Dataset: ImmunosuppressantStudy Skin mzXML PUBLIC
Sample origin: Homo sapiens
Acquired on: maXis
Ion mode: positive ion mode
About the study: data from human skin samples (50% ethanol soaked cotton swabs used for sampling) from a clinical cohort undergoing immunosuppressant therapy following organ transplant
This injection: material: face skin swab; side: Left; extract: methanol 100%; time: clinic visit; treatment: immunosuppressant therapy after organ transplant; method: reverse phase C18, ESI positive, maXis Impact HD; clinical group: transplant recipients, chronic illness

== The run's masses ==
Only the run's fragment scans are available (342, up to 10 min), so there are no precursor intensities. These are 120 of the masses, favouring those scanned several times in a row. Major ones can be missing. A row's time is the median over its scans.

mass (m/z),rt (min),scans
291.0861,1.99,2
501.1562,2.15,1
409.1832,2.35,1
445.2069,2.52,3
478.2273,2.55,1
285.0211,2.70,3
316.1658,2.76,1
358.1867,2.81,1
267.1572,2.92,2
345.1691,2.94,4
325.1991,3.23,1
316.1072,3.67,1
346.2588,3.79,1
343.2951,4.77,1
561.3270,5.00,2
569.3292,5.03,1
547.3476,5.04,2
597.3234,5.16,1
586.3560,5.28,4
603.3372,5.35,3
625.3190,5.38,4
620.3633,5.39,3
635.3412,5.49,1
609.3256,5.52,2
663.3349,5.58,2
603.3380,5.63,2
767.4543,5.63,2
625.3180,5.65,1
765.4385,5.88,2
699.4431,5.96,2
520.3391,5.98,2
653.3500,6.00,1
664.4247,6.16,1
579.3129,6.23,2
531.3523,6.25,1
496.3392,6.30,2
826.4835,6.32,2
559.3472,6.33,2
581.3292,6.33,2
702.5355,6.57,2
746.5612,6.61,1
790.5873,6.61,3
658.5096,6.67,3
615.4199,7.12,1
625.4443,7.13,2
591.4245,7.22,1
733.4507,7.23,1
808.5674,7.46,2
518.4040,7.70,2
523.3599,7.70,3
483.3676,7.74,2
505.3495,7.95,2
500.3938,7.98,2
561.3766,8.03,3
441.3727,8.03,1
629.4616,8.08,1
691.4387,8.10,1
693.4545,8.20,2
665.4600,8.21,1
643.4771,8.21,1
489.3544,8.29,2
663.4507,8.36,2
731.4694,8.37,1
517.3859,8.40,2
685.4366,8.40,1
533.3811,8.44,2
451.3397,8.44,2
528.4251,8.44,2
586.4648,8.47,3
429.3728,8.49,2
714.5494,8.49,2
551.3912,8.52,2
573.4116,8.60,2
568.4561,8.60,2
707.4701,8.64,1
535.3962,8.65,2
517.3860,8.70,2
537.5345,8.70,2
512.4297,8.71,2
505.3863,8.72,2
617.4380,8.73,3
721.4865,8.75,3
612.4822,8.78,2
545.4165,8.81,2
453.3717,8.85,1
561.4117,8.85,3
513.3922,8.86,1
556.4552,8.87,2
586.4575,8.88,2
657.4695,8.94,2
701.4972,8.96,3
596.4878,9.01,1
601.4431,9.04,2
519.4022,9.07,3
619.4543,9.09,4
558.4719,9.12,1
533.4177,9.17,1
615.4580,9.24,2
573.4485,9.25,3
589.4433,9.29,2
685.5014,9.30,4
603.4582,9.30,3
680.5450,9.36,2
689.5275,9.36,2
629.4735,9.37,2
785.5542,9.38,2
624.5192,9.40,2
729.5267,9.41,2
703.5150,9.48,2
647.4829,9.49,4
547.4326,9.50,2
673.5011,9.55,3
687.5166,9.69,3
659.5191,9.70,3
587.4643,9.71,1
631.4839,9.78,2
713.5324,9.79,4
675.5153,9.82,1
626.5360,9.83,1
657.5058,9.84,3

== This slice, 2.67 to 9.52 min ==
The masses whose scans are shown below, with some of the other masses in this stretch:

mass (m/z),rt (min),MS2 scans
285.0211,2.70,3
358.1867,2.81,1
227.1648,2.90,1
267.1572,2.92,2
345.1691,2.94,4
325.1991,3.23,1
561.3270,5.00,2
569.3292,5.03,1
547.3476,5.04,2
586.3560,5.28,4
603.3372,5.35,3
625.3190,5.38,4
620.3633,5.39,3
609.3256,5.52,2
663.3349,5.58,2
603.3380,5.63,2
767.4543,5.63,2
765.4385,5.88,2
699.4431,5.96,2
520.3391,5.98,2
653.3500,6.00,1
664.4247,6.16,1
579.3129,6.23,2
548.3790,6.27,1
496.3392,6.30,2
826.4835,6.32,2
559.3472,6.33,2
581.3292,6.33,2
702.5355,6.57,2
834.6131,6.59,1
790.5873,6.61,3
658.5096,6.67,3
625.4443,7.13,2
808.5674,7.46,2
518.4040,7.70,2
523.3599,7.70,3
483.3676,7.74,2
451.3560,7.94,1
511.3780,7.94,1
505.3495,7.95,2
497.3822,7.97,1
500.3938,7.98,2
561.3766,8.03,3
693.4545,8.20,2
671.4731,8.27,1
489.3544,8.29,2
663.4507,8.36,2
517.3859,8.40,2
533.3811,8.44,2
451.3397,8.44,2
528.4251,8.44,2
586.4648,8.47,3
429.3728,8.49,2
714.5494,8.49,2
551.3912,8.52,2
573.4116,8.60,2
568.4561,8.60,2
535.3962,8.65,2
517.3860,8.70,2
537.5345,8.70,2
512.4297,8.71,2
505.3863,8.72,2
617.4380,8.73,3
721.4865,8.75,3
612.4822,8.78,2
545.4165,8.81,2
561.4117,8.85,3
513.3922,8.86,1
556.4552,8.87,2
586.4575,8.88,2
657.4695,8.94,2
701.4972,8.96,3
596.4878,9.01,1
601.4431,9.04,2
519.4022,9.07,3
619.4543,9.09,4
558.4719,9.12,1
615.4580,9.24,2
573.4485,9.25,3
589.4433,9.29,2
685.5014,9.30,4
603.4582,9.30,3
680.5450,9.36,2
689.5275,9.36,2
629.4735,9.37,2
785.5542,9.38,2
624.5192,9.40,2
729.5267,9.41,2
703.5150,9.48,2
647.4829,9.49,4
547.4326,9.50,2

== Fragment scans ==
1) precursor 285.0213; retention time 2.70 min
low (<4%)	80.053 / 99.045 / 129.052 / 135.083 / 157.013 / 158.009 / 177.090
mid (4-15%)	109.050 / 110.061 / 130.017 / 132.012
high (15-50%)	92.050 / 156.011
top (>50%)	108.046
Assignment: [M+H]+ of C10H9ClN4O2S, probably Sulfachloropyridazine, Nc1ccc(S(=O)(=O)Nc2ccc(Cl)nn2)cc1.

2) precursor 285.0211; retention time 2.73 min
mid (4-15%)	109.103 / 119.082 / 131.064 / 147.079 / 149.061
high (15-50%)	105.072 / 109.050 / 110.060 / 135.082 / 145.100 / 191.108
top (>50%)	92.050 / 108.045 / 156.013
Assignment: [M+H]+ of C10H9ClN4O2S; best candidate, uncertain: Sulfachloropyridazine, Nc1ccc(S(=O)(=O)Nc2ccc(Cl)nn2)cc1. Likely class: Benzene and substituted derivatives.
Peaks: m/z 92.050 C6H6N+; m/z 108.045 C6H6NO+; m/z 110.060 C6H8NO+; m/z 147.079 C8H9N3+•
Structure candidates for C10H9ClN4O2S [M+H]+, most likely first: Sulfachloropyridazine, Nc1ccc(S(=O)(=O)Nc2ccc(Cl)nn2)cc1 (0.56); Sulfaclozine, Nc1ccc(S(=O)(=O)Nc2cncc(Cl)n2)cc1 (0.23); other (0.21)

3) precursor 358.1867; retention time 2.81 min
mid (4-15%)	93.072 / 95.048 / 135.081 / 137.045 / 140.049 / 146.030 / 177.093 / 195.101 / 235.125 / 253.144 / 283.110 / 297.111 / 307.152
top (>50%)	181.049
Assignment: Best ion formula, uncertain: C17H28NO7+.
Peaks: m/z 95.048 C6H7O+; m/z 135.081 C9H11O+; m/z 137.045 C4H9O5+; m/z 181.049 C9H9O4+; m/z 195.101 C11H15O3+; m/z 253.144 C14H21O4+

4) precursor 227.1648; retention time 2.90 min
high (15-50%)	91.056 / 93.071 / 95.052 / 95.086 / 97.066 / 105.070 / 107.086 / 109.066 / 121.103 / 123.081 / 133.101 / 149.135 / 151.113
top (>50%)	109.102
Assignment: Likely formula C13H22O3 ([M+H]+, ion C13H23O3+).
Peaks: m/z 95.086 C7H11+; m/z 97.066 C6H9O+; m/z 105.070 C8H9+; m/z 107.086 C8H11+; m/z 109.102 C8H13+; m/z 123.081 C8H11O+; m/z 133.101 C10H13+

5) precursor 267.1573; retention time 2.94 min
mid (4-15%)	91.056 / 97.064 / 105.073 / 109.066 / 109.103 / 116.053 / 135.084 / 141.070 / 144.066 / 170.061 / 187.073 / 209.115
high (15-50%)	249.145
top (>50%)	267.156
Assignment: No annotation.

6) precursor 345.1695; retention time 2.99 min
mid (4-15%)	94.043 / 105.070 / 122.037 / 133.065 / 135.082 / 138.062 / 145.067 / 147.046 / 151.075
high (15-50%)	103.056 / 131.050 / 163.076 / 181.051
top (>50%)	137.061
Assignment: Likely formula C20H24O5 ([M+H]+, ion C20H25O5+).
Peaks: m/z 105.070 C8H9+; m/z 122.037 C7H6O2+•; m/z 133.065 C9H9O+; m/z 137.061 C8H9O2+; m/z 151.075 C9H11O2+; m/z 163.076 C10H11O2+; m/z 181.051 C9H9O4+
Structure candidates, most likely first: 3,4-Divanillyltetrahydrofuran, COc1cc(CC2COCC2Cc2ccc(O)c(OC)c2)ccc1O as [M+H]+ (0.41); Secoisolariciresinol, COc1cc(CC(CO)C(CO)Cc2ccc(O)c(OC)c2)ccc1O as [M+H-H2O]+ (0.15); C=C(Cc1ccc(O)c(OC)c1)C(CO)Cc1ccc(O)c(OC)c1 as [M+H]+ (0.05); CC=Cc1cc(OC)c(O)c(C(CO)Cc2ccc(O)c(OC)c2)c1 as [M+H]+ (0.03); other (0.36)

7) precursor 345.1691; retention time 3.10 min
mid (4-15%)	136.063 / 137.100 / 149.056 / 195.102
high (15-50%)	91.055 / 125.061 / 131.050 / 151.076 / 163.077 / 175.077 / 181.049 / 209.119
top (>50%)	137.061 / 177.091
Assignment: Composition C20H25O5+; not identified further. This scan alone may not settle the call.

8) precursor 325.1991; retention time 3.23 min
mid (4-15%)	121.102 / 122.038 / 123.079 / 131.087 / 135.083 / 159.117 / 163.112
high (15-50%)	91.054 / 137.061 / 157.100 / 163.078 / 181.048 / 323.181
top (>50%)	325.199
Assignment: Low-mass fragments fit 159.117 C12H15+, 91.054 C7H7+.

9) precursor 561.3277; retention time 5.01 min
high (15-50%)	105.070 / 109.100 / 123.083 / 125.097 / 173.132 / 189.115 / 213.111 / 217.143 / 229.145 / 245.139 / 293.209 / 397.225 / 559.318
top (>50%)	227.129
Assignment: Low-mass fragments fit 125.097 C8H13O+, 105.070 C8H9+.

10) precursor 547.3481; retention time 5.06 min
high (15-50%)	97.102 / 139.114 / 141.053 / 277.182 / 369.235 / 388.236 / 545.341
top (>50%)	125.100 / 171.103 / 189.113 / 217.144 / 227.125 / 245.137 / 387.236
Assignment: Unknown.

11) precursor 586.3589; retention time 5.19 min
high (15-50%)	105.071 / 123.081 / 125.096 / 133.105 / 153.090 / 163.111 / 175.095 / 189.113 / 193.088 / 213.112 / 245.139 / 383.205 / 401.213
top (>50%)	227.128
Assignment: Best ion formula, uncertain: C30H52NO10+.
Peaks: m/z 105.071 C8H9+; m/z 123.081 C8H11O+; m/z 125.096 C8H13O+; m/z 153.090 C9H13O2+; m/z 163.111 C11H15O+; m/z 189.113 C9H17O4+; m/z 193.088 C14H11N+•; m/z 213.112 C11H17O4+; m/z 245.139 C12H21O5+; m/z 383.205 C20H31O7+

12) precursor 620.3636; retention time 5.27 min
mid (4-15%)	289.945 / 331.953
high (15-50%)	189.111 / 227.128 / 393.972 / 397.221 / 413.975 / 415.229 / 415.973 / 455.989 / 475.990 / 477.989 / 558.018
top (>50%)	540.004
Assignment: Composition C30H54NO12+; not identified further. This scan alone may not settle the call. Much of the strong signal is not assigned to this ion.

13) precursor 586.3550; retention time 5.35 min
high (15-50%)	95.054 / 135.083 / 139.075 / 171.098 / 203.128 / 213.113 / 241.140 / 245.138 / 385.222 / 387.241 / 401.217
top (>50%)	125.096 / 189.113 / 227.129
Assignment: Unknown.

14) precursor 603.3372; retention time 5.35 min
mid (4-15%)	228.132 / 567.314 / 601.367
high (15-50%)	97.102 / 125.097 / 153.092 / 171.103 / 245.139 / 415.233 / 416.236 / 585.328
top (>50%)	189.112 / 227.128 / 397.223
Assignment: Best ion formula, uncertain: C30H51O12+.
Peaks: m/z 97.102 C7H13+; m/z 125.097 C8H13O+; m/z 153.092 C9H13O2+; m/z 189.112 C9H17O4+; m/z 245.139 C12H21O5+; m/z 397.223 C21H33O7+; m/z 415.233 C21H35O8+; m/z 567.314 C30H47O10+ (2 H2O lost); m/z 585.328 C30H49O11+ (H2O lost)

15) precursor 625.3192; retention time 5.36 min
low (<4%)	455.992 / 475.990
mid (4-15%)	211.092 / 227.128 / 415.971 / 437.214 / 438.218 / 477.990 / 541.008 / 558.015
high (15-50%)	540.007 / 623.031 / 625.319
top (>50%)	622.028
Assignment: Best ion formula, uncertain: C30H50NaO12+. This scan alone may not settle the call. Much of the strong signal is not assigned to this ion.

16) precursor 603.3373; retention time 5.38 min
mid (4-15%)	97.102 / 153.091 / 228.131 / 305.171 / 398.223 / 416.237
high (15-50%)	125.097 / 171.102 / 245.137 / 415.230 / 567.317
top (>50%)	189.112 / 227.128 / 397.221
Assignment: Best ion formula, uncertain: C30H51O12+.
Peaks: m/z 97.102 C7H13+; m/z 125.097 C8H13O+; m/z 153.091 C9H13O2+; m/z 171.102 C9H15O3+; m/z 189.112 C9H17O4+; m/z 245.137 C12H21O5+; m/z 397.221 C21H33O7+; m/z 415.230 C21H35O8+; m/z 567.317 C30H47O10+ (2 H2O lost)

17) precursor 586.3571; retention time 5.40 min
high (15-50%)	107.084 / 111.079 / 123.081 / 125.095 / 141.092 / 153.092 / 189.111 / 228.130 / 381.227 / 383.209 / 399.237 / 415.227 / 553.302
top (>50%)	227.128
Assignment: Best ion formula, uncertain: C30H52NO10+.
Peaks: m/z 123.081 C8H11O+; m/z 125.095 C8H13O+; m/z 189.111 C9H17O4+; m/z 381.227 C21H33O6+; m/z 399.237 C21H35O7+
Structure candidates for C30H48O10 [M+NH4]+, most likely first: CC(=O)OC1C=CC(C)C(C(C)=CC=CC(C)CC2OC2C(C)C(O)C(C)O)OC(=O)CC(O)CC(O)C1(C)O (0.14); other (0.86)

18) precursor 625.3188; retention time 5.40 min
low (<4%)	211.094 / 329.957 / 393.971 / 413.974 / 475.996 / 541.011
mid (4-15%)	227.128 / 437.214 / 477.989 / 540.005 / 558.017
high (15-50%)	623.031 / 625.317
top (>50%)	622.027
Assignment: Best ion formula, uncertain: C30H50NaO12+. This scan alone may not settle the call. Much of the strong signal is not assigned to this ion.

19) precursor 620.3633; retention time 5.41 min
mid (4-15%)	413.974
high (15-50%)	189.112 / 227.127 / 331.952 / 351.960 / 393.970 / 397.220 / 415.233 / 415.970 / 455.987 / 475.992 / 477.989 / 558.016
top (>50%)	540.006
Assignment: Composition C30H54NO12+; not identified further. This scan alone may not settle the call. Much of the strong signal is not assigned to this ion.

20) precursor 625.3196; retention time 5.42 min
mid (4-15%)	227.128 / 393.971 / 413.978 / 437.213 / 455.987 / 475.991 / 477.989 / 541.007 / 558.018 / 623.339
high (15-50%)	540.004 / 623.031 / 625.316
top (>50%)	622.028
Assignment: Composition C30H50NaO12+; not identified further. This ion alone may not settle the call. Much of the strong signal is not assigned to this ion.

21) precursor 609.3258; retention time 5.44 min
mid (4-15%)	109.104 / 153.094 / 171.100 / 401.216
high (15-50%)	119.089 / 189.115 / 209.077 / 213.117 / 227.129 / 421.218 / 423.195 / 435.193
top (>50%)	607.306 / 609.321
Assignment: Not annotated.

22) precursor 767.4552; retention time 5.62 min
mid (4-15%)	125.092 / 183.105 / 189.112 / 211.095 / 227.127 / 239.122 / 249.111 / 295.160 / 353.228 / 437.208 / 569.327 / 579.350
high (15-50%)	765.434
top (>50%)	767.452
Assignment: Best ion formula, uncertain: C39H68NaO13+. This ion alone may not settle the call.
Peaks: m/z 189.112 C9H17O4+; m/z 211.095 C9H16NaO4+; m/z 569.327 C28H50NaO10+; m/z 767.452 C39H68NaO13+ (precursor)

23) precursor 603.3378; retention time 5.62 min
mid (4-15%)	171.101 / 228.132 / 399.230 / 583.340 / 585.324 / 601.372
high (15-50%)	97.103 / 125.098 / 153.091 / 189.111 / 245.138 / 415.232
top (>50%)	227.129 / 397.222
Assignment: Best ion formula, uncertain: C30H51O12+.
Peaks: m/z 153.091 C9H13O2+; m/z 171.101 C9H15O3+; m/z 245.138 C12H21O5+; m/z 397.222 C21H33O7+; m/z 415.232 C21H35O8+; m/z 585.324 C30H49O11+ (H2O lost)

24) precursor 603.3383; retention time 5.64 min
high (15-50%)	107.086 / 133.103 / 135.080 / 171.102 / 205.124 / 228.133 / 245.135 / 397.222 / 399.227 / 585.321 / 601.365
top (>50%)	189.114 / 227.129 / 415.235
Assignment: Best ion formula, uncertain: C30H51O12+.

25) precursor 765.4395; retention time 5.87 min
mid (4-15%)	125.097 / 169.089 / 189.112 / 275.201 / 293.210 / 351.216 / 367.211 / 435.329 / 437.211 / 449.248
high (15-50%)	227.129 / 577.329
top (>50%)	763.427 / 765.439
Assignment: Low-mass fragments fit 125.097 C8H13O+.

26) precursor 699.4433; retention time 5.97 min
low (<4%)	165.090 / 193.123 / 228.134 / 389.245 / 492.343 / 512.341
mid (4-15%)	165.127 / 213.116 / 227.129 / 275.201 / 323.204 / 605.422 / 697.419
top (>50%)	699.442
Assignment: No annotation.

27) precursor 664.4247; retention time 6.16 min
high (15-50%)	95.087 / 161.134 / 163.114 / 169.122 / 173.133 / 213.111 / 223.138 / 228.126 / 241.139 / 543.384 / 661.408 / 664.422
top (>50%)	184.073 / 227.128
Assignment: Low-mass fragments fit 173.133 C13H17+, 95.087 C7H11+.

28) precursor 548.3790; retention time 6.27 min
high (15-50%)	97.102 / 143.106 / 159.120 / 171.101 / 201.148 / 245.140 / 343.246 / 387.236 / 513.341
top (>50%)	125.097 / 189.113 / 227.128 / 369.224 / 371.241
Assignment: Composition C28H54NO9+; not identified further. This ion alone may not settle the call.
Peaks: m/z 97.102 C7H13+; m/z 125.097 C8H13O+; m/z 143.106 C8H15O2+; m/z 171.101 C9H15O3+; m/z 189.113 C9H17O4+; m/z 201.148 C11H21O3+; m/z 245.140 C12H21O5+; m/z 371.241 C20H35O6+; m/z 387.236 C20H35O7+; m/z 513.341 C28H49O8+ (H2O + NH3 lost)

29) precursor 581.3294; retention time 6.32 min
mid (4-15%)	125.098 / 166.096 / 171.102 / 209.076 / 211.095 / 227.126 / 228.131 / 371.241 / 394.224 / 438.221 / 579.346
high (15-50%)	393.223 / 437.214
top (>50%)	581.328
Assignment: Best ion formula, uncertain: C29H50NaO10+.
Peaks: m/z 171.102 C9H15O3+; m/z 211.095 C9H16NaO4+; m/z 393.223 C20H34NaO6+; m/z 437.214 C21H34NaO8+; m/z 438.221 C21H35NaO8+•; m/z 581.328 C29H50NaO10+ (precursor)

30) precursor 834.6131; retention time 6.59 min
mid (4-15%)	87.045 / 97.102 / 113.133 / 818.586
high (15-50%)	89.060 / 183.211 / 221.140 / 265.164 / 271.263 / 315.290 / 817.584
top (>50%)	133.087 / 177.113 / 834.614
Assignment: Composition C41H88NO15+; not identified further. Likely class: Organooxygen compounds.
Peaks: m/z 87.045 C4H7O2+; m/z 89.060 C4H9O2+; m/z 97.102 C7H13+; m/z 113.133 C8H17+; m/z 133.087 C6H13O3+; m/z 177.113 C8H17O4+; m/z 183.211 C13H27+; m/z 221.140 C13H19NO2+•; m/z 265.164 C12H25O6+; m/z 271.263 C17H35O2+; m/z 315.290 C19H39O3+; m/z 817.584 C41H85O15+ (NH3 lost); m/z 834.614 C41H88NO15+ (precursor)

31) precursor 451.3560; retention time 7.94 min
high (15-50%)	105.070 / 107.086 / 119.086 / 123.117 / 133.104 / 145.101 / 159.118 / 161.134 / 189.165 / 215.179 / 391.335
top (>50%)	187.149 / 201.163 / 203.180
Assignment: Composition C31H47O2+; not identified further. Likely class: Prenol lipids.
Peaks: m/z 105.070 C8H9+; m/z 107.086 C8H11+; m/z 119.086 C9H11+; m/z 123.117 C9H15+; m/z 145.101 C11H13+; m/z 159.118 C12H15+; m/z 161.134 C12H17+; m/z 187.149 C14H19+; m/z 189.165 C14H21+; m/z 201.163 C15H21+; m/z 203.180 C15H23+; m/z 215.179 C16H23+; m/z 391.335 C29H43+ (C2H4O2 lost)

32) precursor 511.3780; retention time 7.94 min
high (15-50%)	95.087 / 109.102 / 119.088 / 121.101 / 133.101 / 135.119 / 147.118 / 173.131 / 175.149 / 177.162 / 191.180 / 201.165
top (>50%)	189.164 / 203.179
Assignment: Level 3: related to the [M+H]+ ion of 3-Hydroxy-11-ursen-28,13-olide, CC1CCC23CCC4(C)C5(C)CCC6C(C)(C)C(O)CCC6(C)C5C=CC4(OC2=O)C3C1C, with +C3H4O (+56.0262 Da). That gives C33H50O4 ([M+H]+). The formula is firmer than the structure.
Peaks: m/z 109.102 C8H13+; m/z 121.101 C9H13+; m/z 133.101 C10H13+; m/z 147.118 C11H15+; m/z 173.131 C13H17+; m/z 175.149 C13H19+; m/z 189.164 C14H21+; m/z 191.180 C14H23+; m/z 203.179 C15H23+

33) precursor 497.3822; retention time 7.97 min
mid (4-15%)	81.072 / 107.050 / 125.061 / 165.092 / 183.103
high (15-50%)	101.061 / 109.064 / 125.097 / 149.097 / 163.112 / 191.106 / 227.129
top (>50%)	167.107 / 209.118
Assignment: Low-mass fragments fit 149.097 C10H13O+, 125.097 C8H13O+.

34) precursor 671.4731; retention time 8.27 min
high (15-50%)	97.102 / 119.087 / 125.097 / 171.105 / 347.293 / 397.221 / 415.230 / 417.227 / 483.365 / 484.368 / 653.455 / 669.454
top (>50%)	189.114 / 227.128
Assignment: Best ion formula, uncertain: C37H67O10+. This scan alone may not settle the call.

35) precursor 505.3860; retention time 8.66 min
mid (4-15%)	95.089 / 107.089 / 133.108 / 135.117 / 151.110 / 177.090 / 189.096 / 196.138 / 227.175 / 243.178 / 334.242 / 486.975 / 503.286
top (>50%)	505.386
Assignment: Best ion formula, uncertain: C29H54NaO5+.

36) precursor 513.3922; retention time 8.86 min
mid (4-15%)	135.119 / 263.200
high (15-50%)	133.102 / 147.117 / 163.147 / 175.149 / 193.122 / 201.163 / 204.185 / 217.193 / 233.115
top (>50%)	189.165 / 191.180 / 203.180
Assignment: Composition C33H53O4+; not identified further. Likely class: Prenol lipids.
Peaks: m/z 133.102 C10H13+; m/z 147.117 C11H15+; m/z 189.165 C14H21+; m/z 191.180 C14H23+; m/z 193.122 C12H17O2+; m/z 201.163 C15H21+; m/z 203.180 C15H23+; m/z 263.200 C17H27O2+

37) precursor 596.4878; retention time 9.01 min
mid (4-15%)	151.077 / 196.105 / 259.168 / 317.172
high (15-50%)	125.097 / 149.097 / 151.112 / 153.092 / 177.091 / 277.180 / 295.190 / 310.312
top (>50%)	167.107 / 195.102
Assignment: Likely formula C35H62O6 ([M+NH4]+, ion C35H66NO6+).
Peaks: m/z 125.097 C8H13O+; m/z 149.097 C10H13O+; m/z 151.112 C10H15O+; m/z 153.092 C9H13O2+; m/z 167.107 C10H15O2+; m/z 177.091 C11H13O2+; m/z 195.102 C11H15O3+; m/z 259.168 C17H23O2+; m/z 277.180 C17H25O3+; m/z 295.190 C17H27O4+; m/z 310.312 C20H40NO+

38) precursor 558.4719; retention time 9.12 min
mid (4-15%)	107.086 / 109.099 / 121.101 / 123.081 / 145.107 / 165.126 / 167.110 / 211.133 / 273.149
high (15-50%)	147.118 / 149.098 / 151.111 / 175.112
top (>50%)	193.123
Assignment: Candidate ion formulas, none certain: C32H64NO6+, score 0.59. If right, neutral C32H60O6, [M+NH4]+. Under C32H64NO6+: fragments: 211.133 C12H19O3+, 193.123 C12H17O2+, 175.112 C12H15O+, 151.111 C10H15O+, 147.118 C11H15+, 123.081 C8H11O+, 121.101 C9H13+, 107.086 C8H11+.

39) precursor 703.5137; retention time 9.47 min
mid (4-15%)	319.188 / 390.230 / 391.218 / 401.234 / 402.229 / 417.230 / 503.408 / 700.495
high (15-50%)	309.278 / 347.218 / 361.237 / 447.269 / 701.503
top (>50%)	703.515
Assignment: Unassigned.

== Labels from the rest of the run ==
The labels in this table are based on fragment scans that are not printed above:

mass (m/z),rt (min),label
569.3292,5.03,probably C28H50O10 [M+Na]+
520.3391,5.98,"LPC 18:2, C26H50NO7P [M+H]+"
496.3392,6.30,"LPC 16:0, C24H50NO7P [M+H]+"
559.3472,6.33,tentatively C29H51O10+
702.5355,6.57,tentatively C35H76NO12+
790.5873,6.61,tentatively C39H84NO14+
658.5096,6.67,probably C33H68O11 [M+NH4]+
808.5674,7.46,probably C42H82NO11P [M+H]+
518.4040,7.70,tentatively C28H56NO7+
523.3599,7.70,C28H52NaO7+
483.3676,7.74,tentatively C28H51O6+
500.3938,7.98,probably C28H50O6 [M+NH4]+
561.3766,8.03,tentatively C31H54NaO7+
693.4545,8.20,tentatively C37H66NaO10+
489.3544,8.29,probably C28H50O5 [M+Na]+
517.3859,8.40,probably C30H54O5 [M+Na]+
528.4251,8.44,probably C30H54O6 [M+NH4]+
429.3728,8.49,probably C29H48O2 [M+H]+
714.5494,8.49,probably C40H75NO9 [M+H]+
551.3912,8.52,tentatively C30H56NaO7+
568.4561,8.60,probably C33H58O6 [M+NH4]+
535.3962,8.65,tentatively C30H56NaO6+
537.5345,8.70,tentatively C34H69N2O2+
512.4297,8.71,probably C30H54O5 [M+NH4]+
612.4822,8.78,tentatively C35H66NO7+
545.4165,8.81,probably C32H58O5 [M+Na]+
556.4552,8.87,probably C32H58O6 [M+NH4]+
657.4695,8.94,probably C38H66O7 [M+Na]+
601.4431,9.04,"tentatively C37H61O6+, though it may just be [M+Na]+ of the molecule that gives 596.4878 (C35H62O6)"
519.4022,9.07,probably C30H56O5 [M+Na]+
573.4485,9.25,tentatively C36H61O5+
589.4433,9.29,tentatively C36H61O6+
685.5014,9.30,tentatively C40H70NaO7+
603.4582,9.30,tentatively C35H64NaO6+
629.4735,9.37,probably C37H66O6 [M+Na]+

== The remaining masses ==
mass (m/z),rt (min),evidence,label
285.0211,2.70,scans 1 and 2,"likely Sulfachloropyridazine, C10H9ClN4O2S [M+H]+, often an added standard"
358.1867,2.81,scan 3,tentatively C17H28NO7+
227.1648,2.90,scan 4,probably C13H22O3 [M+H]+
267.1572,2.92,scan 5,no label
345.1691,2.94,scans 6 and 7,probably C20H24O5 [M+H]+
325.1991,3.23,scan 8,no label
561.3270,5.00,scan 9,no label
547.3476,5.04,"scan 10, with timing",probably [M+H]+ of the molecule that gives 569.3292 (C28H50O10)
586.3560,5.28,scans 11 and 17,tentatively C30H52NO10+
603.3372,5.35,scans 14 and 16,tentatively C30H51O12+
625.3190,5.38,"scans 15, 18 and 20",tentatively C30H50NaO12+ (the spectrum may be mixed)
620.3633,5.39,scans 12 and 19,probably C30H54NO12+ (the spectrum may be mixed)
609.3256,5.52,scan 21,no label
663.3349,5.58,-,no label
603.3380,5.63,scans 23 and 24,tentatively C30H51O12+
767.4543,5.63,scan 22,tentatively C39H68NaO13+
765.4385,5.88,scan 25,no label
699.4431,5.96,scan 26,no label
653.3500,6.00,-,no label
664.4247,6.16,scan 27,no label
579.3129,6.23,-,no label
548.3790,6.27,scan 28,probably C28H54NO9+
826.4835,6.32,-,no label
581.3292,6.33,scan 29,tentatively C29H50NaO10+
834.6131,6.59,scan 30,C41H88NO15+
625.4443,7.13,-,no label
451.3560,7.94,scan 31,C31H47O2+
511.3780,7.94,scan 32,probably C33H50O4 [M+H]+
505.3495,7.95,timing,probably [M+Na]+ of the molecule that gives 500.3938 (C28H50O6)
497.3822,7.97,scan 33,no label
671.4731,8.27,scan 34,tentatively C37H67O10+
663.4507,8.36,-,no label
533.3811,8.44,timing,probably [M+Na]+ of the molecule that gives 528.4251 (C30H54O6)
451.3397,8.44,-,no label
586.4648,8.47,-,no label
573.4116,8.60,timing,probably [M+Na]+ of the molecule that gives 568.4561 (C33H58O6)
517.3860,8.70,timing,probably [M+Na]+ of the molecule that gives 512.4297 (C30H54O5)
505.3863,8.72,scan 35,tentatively C29H54NaO5+
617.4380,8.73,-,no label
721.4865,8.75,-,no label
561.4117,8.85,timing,probably [M+Na]+ of the molecule that gives 556.4552 (C32H58O6)
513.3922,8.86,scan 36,C33H53O4+
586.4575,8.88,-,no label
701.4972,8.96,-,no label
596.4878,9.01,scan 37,probably C35H62O6 [M+NH4]+
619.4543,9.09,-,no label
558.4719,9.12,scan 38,no label
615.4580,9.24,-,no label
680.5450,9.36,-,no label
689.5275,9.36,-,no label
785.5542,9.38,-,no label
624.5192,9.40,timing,probably [M+NH4]+ of the molecule that gives 629.4735 (C37H66O6)
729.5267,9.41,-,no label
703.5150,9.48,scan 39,no label
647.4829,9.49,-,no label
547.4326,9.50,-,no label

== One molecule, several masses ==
- At 5.03 min, 2 masses probably come from one molecule, C28H50O10: 569.3292 [M+Na]+ and 547.3476 [M+H]+.
- At 7.98 min, 2 masses probably come from one molecule, C28H50O6: 500.3938 [M+NH4]+ and 505.3495 [M+Na]+.
- At 8.44 min, 2 masses probably come from one molecule, C30H54O6: 528.4251 [M+NH4]+ and 533.3811 [M+Na]+.
- At 8.60 min, 2 masses probably come from one molecule, C33H58O6: 568.4561 [M+NH4]+ and 573.4116 [M+Na]+.
- At 8.71 min, 2 masses probably come from one molecule, C30H54O5: 512.4297 [M+NH4]+ and 517.3860 [M+Na]+.
- At 8.87 min, 2 masses probably come from one molecule, C32H58O6: 556.4552 [M+NH4]+ and 561.4117 [M+Na]+.
- At 9.37 min, 2 masses probably come from one molecule, C37H66O6: 629.4735 [M+Na]+ and 624.5192 [M+NH4]+.